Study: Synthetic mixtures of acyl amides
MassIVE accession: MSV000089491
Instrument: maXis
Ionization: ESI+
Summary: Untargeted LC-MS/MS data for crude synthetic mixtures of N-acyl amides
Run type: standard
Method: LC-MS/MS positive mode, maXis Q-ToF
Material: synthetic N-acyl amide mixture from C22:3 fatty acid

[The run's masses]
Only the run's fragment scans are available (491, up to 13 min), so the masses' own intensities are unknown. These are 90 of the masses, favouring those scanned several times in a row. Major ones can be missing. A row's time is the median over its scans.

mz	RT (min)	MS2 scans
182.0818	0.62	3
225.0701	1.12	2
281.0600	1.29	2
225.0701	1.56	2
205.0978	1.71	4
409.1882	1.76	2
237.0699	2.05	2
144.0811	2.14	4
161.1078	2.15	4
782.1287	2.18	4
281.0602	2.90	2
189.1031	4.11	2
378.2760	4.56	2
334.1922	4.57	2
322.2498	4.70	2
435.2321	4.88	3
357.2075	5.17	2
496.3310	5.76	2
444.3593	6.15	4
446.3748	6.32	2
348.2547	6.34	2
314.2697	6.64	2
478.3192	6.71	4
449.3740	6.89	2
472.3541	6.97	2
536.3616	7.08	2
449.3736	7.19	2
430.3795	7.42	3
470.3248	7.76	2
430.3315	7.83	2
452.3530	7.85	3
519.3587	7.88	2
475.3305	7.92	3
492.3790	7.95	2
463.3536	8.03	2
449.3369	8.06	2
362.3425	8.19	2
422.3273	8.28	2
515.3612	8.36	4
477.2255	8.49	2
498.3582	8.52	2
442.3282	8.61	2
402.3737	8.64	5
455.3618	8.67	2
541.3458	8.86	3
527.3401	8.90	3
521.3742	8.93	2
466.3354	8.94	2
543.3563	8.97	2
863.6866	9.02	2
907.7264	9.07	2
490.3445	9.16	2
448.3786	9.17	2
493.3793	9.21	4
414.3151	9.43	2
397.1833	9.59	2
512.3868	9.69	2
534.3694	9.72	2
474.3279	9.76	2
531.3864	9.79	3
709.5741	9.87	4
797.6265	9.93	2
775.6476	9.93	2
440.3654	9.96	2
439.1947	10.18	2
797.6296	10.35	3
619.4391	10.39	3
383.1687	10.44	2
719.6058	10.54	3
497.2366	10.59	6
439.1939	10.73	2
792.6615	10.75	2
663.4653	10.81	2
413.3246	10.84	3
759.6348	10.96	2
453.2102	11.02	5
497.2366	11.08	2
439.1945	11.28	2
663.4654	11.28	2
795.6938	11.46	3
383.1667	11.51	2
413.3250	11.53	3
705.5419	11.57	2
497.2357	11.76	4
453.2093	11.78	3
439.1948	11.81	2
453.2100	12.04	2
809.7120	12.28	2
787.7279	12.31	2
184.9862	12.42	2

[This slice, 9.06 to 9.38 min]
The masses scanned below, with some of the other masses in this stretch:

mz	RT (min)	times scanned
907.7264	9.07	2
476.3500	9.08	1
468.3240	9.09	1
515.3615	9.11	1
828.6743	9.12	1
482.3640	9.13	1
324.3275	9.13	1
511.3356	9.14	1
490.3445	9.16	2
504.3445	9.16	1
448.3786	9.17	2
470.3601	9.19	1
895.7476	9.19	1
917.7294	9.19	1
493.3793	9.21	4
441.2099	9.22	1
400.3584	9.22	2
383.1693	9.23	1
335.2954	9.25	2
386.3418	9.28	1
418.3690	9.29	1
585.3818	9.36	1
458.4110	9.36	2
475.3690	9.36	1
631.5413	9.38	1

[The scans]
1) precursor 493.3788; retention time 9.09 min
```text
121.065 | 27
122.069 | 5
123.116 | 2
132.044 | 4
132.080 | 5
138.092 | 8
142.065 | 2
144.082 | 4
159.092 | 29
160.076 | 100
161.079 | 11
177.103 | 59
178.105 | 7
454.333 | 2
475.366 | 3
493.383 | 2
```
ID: Ion formula C32H49N2O2+; adduct and structure open. Estimated probability 0.98.

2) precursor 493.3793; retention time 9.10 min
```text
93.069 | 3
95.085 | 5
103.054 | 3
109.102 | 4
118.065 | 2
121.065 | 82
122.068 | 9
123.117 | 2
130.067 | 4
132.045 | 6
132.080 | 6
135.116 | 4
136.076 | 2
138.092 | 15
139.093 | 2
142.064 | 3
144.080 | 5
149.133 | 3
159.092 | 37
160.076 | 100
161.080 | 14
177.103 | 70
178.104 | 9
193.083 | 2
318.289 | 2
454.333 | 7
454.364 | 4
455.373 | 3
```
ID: Likely formula C32H48N2O2 ([M+H]+, ion C32H49N2O2+). Estimated probability 0.96.

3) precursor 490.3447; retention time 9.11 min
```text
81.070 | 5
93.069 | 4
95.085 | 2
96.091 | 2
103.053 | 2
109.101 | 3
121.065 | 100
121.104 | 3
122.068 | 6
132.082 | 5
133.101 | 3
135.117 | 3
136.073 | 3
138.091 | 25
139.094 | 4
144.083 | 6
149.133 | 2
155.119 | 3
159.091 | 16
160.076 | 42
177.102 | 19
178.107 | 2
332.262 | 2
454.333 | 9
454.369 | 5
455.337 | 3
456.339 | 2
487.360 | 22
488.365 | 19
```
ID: By mass alone: 121.065 C8H9O+, 81.070 C6H9+.

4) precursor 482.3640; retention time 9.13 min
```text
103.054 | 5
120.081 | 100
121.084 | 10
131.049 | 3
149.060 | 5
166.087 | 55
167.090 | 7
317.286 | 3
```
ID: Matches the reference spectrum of FA 22:3 amide of phenylalanine: C31H47NO3, ion [M+H]+.

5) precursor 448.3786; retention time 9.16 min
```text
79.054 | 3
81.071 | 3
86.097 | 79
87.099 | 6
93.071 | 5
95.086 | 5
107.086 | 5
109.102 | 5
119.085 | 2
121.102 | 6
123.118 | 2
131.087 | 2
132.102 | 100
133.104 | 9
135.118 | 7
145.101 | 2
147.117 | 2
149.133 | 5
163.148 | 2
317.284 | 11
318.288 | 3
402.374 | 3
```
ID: Likely formula C28H49NO3 ([M+H]+, ion C28H50NO3+). Estimated probability 0.99.

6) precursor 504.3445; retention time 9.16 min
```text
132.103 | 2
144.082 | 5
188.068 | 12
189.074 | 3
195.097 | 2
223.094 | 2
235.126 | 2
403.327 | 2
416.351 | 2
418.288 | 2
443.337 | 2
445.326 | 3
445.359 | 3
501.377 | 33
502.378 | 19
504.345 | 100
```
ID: Elutes with scan 4, and together they fit one molecule, C31H47NO3, as [M+H]+ there and [M+Na]+ here. Without that clue: By mass alone: 132.103 C6H14NO2+.

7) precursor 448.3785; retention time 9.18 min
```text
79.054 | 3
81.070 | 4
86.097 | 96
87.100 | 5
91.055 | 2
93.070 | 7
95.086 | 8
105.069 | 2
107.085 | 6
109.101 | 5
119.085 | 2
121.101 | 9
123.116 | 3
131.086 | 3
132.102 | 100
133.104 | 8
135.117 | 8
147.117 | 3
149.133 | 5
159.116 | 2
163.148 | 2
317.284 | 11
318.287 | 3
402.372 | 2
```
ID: Likely formula C28H49NO3 ([M+H]+, ion C28H50NO3+). Estimated probability 0.99.

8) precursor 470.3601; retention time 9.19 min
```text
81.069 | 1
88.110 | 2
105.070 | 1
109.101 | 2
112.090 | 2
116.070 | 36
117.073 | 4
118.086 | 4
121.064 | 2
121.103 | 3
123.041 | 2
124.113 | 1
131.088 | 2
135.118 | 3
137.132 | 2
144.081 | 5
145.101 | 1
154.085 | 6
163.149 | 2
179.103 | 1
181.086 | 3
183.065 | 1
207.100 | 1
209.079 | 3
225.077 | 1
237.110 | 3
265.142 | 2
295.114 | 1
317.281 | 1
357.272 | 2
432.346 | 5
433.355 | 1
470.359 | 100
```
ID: Comes out with scan 5, and the two masses fit one molecule, C28H49NO3, as [M+H]+ there and [M+Na]+ here. That would make the ion C28H49NNaO3+.

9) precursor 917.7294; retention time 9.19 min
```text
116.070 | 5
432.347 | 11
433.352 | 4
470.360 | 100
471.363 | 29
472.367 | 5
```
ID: Appears at about the same time as scan 5, and together they fit one molecule, C28H49NO3, as [M+H]+ there and [2M+Na]+ here. That would make the ion C56H98N2NaO6+.

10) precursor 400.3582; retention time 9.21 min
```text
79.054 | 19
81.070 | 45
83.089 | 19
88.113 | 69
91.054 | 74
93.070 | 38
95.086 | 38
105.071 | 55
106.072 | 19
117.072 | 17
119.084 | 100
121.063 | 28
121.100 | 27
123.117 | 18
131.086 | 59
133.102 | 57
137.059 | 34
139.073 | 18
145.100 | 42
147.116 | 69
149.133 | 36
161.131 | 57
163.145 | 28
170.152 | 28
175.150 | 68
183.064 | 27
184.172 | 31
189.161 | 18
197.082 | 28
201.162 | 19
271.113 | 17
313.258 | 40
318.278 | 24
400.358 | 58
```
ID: Ion formula C27H46NO+; adduct and structure open.

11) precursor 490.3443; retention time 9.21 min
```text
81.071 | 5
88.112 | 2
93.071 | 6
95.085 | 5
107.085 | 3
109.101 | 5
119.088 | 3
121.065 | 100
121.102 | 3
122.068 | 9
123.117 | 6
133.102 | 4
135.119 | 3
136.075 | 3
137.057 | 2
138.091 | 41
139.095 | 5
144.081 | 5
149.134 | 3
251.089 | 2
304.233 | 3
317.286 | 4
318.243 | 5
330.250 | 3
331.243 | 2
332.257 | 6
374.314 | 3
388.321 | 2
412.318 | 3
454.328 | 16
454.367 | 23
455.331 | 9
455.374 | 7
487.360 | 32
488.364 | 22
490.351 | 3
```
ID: Mass differences fit HCl to 454.367. By mass alone: 123.117 C9H15+, 109.101 C8H13+, 93.071 C7H9+.

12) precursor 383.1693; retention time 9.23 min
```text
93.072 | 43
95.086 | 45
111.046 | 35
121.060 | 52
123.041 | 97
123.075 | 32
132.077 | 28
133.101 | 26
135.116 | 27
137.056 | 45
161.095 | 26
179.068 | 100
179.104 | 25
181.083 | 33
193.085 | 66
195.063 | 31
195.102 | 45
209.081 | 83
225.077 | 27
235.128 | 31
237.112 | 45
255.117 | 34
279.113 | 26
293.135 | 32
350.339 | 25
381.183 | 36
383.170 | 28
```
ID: Mass differences fit C6H10O4 to 237.112. By mass alone: 133.101 C10H13+, 95.086 C7H11+.

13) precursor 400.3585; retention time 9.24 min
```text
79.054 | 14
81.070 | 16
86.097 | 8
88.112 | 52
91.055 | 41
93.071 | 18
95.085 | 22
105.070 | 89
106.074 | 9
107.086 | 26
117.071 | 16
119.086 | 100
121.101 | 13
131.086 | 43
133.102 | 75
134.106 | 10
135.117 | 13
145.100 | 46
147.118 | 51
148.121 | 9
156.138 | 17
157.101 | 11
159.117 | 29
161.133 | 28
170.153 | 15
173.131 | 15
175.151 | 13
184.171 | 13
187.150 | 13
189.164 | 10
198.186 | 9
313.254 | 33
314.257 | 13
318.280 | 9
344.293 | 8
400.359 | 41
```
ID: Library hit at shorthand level: *NCCCCC with * = one 22:5 acyl chain | C27H45NO | [M+H]+.

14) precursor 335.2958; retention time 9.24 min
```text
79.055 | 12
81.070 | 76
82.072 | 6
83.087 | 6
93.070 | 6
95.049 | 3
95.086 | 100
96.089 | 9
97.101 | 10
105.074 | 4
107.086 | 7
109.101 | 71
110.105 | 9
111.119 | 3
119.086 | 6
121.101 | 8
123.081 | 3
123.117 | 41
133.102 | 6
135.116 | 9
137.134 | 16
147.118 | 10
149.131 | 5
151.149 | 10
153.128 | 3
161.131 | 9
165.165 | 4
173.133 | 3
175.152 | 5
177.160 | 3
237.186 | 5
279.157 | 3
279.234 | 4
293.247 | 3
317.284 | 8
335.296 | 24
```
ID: Ion formula C22H39O2+; adduct and structure open. Estimated probability 1.00.

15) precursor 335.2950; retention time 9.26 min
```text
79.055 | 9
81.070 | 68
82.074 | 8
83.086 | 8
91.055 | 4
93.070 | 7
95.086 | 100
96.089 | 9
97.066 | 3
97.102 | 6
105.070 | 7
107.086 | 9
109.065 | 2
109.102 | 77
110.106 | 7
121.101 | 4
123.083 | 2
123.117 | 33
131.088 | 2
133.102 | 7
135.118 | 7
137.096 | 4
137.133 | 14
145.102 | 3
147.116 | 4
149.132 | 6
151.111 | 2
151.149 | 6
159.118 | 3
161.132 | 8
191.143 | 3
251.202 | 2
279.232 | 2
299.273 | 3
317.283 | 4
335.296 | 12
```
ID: Ion formula C22H39O2+; adduct and structure open. Estimated probability 1.00.

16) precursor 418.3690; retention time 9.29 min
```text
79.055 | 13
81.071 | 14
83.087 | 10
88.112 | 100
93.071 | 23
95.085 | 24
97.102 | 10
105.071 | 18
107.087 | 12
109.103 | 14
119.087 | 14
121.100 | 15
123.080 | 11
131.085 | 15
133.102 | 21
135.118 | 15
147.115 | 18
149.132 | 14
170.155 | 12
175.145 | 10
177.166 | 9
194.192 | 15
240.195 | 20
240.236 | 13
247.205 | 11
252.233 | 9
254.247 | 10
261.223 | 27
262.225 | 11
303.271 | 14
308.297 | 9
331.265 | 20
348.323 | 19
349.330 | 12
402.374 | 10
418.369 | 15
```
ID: Ion formula C27H48NO2+; adduct and structure open. Estimated probability 0.99.
Possible structures for C27H44O2 [M+NH4]+ (probability): 0.27 alfacalcidol, C=C1C(=CC=C2CCCC3(C)C2CCC3C(C)CCCC(C)C)CC(O)CC1O | 0.15 Calcidiol, C=C1CCC(O)CC1=CC=C1CCCC2(C)C1CCC2C(C)CCCC(C)(C)O | 0.58 something else

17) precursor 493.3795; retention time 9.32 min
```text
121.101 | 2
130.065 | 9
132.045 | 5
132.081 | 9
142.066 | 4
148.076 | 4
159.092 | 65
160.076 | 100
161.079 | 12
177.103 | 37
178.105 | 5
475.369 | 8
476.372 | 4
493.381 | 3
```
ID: Likely formula C32H48N2O2 ([M+H]+, ion C32H49N2O2+). Estimated probability 0.98. Likely class: Indoles and derivatives.

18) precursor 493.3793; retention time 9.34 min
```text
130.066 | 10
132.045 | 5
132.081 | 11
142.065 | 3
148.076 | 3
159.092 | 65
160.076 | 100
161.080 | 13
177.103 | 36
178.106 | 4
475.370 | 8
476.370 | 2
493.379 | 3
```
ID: Likely formula C32H48N2O2 ([M+H]+, ion C32H49N2O2+). Estimated probability 0.98.

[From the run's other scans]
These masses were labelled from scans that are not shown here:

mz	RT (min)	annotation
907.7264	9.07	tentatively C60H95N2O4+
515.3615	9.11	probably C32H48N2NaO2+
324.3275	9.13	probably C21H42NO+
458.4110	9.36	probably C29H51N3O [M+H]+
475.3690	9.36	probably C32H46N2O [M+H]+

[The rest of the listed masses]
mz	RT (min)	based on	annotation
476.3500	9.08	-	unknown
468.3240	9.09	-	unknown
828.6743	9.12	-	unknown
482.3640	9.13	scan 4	putatively FA 22:3 amide of phenylalanine, C31H47NO3 [M+H]+
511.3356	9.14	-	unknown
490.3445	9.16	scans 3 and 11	unknown
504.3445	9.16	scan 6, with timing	probably [M+Na]+ of the molecule that gives 482.3640 (putatively FA 22:3 amide of phenylalanine)
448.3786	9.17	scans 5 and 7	probably C28H49NO3 [M+H]+
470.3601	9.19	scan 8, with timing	probably [M+Na]+ of the molecule that gives 448.3786 (C28H49NO3)
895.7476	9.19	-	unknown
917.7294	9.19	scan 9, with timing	probably [2M+Na]+ of the molecule that gives 448.3786 (C28H49NO3)
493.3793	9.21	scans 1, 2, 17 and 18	probably C32H48N2O2 [M+H]+
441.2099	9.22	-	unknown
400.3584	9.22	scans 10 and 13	probably C27H45NO [M+H]+
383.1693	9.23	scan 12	unknown
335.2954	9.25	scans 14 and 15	C22H39O2+
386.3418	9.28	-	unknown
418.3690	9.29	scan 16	C27H48NO2+
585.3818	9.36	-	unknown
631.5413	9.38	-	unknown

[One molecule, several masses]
- At 9.13 min, 2 masses probably come from one molecule, putatively FA 22:3 amide of phenylalanine (C31H47NO3): 482.3640 [M+H]+ and 504.3445 [M+Na]+.
- At 9.17 min, 3 masses probably come from one molecule, C28H49NO3: 448.3786 [M+H]+, 470.3601 [M+Na]+ and 917.7294 [2M+Na]+.